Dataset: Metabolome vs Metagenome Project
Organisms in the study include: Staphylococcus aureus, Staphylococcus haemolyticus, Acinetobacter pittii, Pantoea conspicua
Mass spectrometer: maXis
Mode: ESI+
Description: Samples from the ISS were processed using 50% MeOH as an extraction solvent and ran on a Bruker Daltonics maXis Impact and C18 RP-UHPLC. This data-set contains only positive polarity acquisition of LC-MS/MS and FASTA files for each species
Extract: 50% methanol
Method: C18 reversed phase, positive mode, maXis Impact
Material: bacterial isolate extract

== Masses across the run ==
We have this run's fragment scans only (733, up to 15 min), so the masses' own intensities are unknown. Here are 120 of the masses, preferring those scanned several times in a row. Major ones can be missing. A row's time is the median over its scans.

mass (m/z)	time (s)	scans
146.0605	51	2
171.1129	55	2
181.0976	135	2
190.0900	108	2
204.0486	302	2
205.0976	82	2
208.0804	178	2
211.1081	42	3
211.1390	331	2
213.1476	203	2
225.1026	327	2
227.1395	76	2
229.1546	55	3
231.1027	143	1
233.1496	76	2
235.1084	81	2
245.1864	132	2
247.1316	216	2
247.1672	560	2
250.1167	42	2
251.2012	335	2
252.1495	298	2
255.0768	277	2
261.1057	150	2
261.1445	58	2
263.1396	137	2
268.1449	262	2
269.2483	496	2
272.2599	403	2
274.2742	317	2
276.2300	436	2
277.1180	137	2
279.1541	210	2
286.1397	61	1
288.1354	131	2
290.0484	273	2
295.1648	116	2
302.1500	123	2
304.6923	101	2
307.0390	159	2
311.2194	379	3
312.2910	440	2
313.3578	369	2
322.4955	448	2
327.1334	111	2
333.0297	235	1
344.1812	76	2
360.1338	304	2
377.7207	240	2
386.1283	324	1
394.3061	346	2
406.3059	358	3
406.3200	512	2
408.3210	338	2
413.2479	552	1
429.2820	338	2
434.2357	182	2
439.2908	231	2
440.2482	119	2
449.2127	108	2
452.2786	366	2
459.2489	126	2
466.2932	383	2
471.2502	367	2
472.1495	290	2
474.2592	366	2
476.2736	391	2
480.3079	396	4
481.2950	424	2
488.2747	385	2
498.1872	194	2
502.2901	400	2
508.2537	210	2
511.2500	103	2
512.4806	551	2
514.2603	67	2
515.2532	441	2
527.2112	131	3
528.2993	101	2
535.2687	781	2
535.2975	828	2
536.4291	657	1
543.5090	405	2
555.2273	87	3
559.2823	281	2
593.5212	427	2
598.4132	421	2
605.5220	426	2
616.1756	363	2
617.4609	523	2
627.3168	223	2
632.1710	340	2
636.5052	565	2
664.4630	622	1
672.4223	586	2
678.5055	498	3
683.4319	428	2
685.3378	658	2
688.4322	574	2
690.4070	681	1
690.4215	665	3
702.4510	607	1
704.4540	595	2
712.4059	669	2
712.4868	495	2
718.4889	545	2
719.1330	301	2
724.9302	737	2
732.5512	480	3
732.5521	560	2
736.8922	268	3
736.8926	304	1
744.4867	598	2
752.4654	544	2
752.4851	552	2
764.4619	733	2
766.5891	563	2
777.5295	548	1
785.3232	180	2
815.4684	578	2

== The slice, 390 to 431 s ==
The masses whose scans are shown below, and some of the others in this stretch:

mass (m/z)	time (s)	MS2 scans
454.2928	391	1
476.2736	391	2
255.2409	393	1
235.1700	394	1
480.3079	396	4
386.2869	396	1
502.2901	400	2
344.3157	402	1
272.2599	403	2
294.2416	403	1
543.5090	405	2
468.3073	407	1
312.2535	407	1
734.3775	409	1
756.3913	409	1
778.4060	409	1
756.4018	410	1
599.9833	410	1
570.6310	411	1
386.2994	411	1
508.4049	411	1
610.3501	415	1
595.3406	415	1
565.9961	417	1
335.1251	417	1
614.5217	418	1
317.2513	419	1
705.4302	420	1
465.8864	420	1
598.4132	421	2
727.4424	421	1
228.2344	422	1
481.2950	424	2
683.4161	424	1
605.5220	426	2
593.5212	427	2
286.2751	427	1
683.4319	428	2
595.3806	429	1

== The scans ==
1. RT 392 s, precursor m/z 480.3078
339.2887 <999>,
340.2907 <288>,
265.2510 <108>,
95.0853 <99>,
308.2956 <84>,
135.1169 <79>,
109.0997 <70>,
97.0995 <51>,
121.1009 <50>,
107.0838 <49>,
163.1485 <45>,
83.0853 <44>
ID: lysophosphatidylethanolamine; LPE 18:1; C23H46NO7P; [M+H]+.

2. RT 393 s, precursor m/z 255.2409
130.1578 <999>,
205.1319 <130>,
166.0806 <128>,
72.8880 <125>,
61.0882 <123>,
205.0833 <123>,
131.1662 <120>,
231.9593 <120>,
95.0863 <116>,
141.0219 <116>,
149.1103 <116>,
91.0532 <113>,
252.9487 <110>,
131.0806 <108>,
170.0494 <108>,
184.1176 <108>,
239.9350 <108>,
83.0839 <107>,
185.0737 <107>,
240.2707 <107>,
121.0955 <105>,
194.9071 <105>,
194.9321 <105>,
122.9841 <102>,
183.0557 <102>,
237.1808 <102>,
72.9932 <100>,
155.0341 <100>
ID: No confident formula. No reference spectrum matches.

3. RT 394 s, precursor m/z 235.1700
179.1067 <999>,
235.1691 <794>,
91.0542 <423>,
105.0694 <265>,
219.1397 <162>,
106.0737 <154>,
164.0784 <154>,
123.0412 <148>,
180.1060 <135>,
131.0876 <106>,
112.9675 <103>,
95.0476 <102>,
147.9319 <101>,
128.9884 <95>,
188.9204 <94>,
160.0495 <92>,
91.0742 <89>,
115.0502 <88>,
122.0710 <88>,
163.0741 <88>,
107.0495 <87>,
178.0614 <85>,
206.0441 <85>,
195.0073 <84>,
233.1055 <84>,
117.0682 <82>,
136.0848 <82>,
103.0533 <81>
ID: Mass differences fit C4H8 to 179.1067. Likely formula C15H22O2 ([M+H]+, ion C15H23O2+). (p = 0.79)

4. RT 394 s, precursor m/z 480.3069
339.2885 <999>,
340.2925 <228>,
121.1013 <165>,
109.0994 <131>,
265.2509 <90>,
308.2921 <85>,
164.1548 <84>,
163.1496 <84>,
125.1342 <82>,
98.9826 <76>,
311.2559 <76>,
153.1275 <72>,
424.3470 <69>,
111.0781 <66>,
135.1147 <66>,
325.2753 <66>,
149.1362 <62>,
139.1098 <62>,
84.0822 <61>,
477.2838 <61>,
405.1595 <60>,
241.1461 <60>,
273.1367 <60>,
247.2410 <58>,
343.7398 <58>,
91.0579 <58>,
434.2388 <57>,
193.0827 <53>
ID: Lipid: LPE 18:1 (C23H46NO7P, [M+H]+).

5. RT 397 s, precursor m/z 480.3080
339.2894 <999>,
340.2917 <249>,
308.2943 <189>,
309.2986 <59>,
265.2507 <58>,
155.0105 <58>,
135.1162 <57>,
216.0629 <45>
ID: Level 3: LPE 18:1 | C23H46NO7P | [M+H]+.

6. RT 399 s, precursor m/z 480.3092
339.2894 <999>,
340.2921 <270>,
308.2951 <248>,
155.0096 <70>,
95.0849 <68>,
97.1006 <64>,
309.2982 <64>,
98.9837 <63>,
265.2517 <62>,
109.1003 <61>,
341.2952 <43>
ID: lysophosphatidylethanolamine; LPE 18:1; C23H46NO7P; [M+H]+.

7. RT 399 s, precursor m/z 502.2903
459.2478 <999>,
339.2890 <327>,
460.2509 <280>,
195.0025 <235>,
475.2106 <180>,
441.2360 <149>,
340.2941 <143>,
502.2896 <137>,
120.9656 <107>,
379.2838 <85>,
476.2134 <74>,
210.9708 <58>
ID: Elutes with scan 1, and together they fit one molecule, C23H46NO7P, as [M+H]+ there and [M+Na]+ here. Tentative: LPE 18:1 (C23H46NO7P, [M+Na]+). The chain is known only by its carbons and double bonds.

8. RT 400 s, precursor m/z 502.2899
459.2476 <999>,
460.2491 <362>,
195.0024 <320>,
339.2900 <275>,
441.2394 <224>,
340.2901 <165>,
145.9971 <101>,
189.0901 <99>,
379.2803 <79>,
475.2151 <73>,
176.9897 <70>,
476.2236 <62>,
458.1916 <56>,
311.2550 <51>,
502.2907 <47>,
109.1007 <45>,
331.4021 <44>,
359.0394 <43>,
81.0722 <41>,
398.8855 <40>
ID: Comes out with scan 1, and together they fit one molecule, C23H46NO7P, as [M+H]+ there and [M+Na]+ here. So this ion is probably C23H46NNaO7P+.

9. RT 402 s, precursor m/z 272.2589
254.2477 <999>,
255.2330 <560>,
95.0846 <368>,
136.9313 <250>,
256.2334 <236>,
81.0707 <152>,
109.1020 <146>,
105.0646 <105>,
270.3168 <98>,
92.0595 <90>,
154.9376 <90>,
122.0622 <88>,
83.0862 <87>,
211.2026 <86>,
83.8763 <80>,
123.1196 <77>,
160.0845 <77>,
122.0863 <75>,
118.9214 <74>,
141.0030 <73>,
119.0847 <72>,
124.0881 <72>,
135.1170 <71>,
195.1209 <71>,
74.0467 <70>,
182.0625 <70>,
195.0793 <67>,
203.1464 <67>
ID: Mass differences fit NH3 to 255.2330, H2O to 254.2477. [M+H]+ of C16H33NO2; a weak lead is Myristoyl Ethanolamide, CCCCCCCCCCCCCC(=O)NCCO or something close to it. (p = 0.65).
Chance of each structure for C16H33NO2 [M+H]+: 43% Myristoyl Ethanolamide, CCCCCCCCCCCCCC(=O)NCCO; 57% none of these

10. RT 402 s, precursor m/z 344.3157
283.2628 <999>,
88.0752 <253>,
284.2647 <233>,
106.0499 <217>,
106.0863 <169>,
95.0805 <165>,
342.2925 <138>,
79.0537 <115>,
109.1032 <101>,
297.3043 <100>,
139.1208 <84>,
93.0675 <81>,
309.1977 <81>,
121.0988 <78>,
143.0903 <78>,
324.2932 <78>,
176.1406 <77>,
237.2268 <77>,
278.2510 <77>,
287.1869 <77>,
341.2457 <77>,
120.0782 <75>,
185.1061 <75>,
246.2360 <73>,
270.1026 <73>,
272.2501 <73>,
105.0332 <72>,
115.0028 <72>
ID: Composition C20H42NO3+; not identified further. (p = 0.97).
Chance of each structure for C20H41NO3 [M+H]+: 38% N,N-bis(2-hydroxyethyl)hexadecanamide, CCCCCCCCCCCCCCCC(=O)N(CCO)CCO; 62% none of these

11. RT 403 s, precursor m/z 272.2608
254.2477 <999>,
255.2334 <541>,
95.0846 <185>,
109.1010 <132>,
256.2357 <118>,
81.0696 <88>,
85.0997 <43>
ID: Mass differences fit NH3 to 255.2334. No confident formula. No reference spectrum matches.

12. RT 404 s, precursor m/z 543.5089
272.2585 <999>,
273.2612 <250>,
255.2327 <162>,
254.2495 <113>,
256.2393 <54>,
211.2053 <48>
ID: Comes out with scan 9, and the two masses fit one molecule, C16H33NO2, as [M+H]+ there and [2M+H]+ here. [2M+H]+ of C16H33NO2; a weak lead is Myristoyl Ethanolamide, CCCCCCCCCCCCCC(=O)NCCO or something close to it. This ion alone may not settle the call. (p = 0.52)

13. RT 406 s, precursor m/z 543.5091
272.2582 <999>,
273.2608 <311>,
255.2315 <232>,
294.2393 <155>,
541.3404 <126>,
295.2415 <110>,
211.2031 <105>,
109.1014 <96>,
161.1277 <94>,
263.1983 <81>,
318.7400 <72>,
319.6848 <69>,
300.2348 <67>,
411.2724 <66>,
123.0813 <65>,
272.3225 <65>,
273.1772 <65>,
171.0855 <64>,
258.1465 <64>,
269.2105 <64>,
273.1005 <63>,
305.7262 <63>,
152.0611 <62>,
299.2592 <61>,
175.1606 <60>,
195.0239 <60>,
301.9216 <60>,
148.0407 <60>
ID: Comes out with scan 9, and together they fit one molecule, C16H33NO2, as [M+H]+ there and [2M+H]+ here. So this ion is probably C32H67N2O4+.

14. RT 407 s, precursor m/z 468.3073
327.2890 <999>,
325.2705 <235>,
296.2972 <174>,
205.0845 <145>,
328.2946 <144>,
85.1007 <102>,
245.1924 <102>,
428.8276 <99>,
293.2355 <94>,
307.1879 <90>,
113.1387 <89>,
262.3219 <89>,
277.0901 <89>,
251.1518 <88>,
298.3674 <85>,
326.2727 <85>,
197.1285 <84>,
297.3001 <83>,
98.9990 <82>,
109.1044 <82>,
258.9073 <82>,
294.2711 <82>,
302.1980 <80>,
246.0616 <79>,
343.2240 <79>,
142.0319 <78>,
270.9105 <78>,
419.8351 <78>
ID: Fragments are those of a lysophosphatidylethanolamine. Mass fits LPE 17:0, C22H46NO7P, as [M+H]+.

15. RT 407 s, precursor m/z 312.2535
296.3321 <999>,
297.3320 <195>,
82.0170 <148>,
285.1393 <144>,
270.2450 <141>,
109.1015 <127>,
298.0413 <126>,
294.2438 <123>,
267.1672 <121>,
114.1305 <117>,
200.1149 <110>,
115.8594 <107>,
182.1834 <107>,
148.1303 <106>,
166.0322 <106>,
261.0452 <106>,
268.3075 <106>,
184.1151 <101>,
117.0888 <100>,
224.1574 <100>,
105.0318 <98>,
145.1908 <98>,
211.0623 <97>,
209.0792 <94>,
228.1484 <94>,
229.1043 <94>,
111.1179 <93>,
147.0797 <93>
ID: Mass differences fit H2O to 294.2438. Best ion formula, uncertain: C18H34NO3+. Some main peaks are unassigned, so the spectrum may be mixed.

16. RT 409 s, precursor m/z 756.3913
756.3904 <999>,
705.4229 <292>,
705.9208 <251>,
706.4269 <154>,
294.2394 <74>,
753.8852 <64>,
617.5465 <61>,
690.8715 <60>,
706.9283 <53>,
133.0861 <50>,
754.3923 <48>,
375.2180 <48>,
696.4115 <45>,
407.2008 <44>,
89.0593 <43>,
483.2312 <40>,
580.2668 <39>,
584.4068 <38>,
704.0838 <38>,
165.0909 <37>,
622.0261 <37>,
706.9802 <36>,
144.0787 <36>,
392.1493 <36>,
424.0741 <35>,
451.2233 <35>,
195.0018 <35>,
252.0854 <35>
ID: Fragments with one fitting formula: 133.0861 C6H13O3+, 89.0593 C4H9O2+. Often a marker: 133.0861 (polyethylene glycol unit); isomers are possible. No confident formula. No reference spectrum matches.

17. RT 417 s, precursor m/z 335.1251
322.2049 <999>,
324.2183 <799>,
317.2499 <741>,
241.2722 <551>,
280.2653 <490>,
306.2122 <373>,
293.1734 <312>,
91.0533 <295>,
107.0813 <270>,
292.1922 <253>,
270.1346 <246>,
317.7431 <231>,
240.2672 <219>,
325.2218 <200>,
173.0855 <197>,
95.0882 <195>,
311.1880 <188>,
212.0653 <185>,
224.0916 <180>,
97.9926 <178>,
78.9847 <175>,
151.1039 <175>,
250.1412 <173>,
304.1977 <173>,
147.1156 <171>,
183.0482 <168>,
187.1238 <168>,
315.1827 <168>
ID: Fragments with one fitting formula: 107.0813 C3H11N2O2+, 91.0533 C7H7+. Often a marker: 91.0533 (benzyl or tropylium); isomers are possible. No confident formula. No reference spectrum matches.

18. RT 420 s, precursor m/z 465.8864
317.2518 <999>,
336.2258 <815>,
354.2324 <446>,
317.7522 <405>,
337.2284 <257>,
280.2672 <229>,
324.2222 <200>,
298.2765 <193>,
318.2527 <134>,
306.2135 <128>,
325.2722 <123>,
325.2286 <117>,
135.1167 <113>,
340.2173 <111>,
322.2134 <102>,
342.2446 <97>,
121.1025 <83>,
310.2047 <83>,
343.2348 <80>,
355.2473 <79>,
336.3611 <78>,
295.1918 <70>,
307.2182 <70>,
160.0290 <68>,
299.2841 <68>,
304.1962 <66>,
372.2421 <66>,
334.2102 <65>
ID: Fragments with one fitting formula: 135.1167 C10H15+. No confident formula. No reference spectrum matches.

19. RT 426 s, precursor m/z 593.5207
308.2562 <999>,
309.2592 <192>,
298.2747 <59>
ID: Likely formula C17H35NO2 ([2M+Na]+, ion C34H70N2NaO4+). This ion alone may not settle the call. (p = 0.79)

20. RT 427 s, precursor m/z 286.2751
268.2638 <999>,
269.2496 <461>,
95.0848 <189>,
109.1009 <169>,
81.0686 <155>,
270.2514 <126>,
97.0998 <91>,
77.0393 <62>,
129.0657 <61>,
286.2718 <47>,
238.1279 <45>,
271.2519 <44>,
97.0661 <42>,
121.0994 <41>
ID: Comes out with scan 19, and together they fit one molecule, C17H35NO2, as [2M+Na]+ there and [M+H]+ here. Mass differences fit H2O to 268.2638. [M+H]+ of C17H35NO2; a weak lead is Pentadecanoyl Ethanolamide, CCCCCCCCCCCCCCC(=O)NCCO or something close to it. (p = 0.58)

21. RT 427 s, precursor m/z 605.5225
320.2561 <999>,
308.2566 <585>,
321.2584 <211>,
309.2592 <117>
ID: Formula candidates: C37H69N2O4+ 0.10. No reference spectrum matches.

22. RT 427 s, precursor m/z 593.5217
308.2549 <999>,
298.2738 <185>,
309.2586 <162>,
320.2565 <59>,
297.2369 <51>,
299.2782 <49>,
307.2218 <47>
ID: Elutes with scan 20, and the two masses fit one molecule, C17H35NO2, as [M+H]+ there and [2M+Na]+ here. [2M+Na]+ of C17H35NO2; a weak lead is Pentadecanoyl Ethanolamide, CCCCCCCCCCCCCCC(=O)NCCO or something close to it. This ion alone may not settle the call. (p = 0.54)

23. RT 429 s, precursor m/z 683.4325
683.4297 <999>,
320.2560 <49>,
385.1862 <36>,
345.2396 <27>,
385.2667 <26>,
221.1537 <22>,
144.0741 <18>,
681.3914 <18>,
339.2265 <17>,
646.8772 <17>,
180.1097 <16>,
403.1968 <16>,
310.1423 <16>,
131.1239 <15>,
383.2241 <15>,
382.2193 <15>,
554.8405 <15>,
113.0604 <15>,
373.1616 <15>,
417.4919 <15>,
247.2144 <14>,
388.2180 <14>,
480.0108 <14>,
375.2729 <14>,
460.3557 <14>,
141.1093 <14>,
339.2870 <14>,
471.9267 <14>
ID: Best ion formula, uncertain: C35H64NaO11+. This ion alone may not settle the call.

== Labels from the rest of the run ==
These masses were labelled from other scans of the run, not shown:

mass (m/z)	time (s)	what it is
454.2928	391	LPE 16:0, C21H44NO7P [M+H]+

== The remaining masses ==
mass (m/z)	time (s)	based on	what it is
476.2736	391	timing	probably [M+Na]+ of the molecule that gives 454.2928 (LPE 16:0)
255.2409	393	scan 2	unassigned
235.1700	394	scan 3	probably C15H22O2 [M+H]+
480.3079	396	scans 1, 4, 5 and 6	LPE 18:1, C23H46NO7P [M+H]+
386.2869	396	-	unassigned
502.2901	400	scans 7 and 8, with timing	probably [M+Na]+ of the molecule that gives 480.3079 (LPE 18:1)
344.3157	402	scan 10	C20H42NO3+
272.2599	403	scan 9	tentatively Myristoyl Ethanolamide or an isomer, C16H33NO2 [M+H]+
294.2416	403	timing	probably [M+Na]+ of the molecule that gives 272.2599 (tentatively Myristoyl Ethanolamide or an isomer)
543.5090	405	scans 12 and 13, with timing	probably [2M+H]+ of the molecule that gives 272.2599 (tentatively Myristoyl Ethanolamide or an isomer)
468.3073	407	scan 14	LPE 17:0, C22H46NO7P [M+H]+
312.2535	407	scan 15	tentatively C18H34NO3+ (the spectrum may be mixed)
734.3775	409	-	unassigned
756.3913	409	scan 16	unassigned
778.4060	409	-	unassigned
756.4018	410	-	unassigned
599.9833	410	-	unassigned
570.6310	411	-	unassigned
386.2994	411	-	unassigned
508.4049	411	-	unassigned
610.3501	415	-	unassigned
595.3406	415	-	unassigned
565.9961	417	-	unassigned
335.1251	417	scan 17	unassigned
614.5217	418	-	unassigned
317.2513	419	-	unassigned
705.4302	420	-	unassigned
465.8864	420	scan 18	unassigned
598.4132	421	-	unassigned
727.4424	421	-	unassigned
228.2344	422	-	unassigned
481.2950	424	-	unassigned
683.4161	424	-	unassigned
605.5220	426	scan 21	unassigned
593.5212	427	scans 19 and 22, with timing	probably [2M+Na]+ of the molecule that gives 286.2751 (tentatively Pentadecanoyl Ethanolamide or an isomer)
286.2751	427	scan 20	tentatively Pentadecanoyl Ethanolamide or an isomer, C17H35NO2 [M+H]+
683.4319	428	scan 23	tentatively C35H64NaO11+
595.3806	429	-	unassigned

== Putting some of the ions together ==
- At 391 s, 2 masses probably come from one molecule, LPE 16:0 (C21H44NO7P): 454.2928 [M+H]+ and 476.2736 [M+Na]+.
- At 396 s, 2 masses probably come from one molecule, LPE 18:1 (C23H46NO7P): 480.3079 [M+H]+ and 502.2901 [M+Na]+.
- At 403 s, 3 masses probably come from one molecule, tentatively Myristoyl Ethanolamide or an isomer (C16H33NO2): 272.2599 [M+H]+, 294.2416 [M+Na]+ and 543.5090 [2M+H]+.
- At 427 s, 2 masses probably come from one molecule, tentatively Pentadecanoyl Ethanolamide or an isomer (C17H35NO2): 286.2751 [M+H]+ and 593.5212 [2M+Na]+.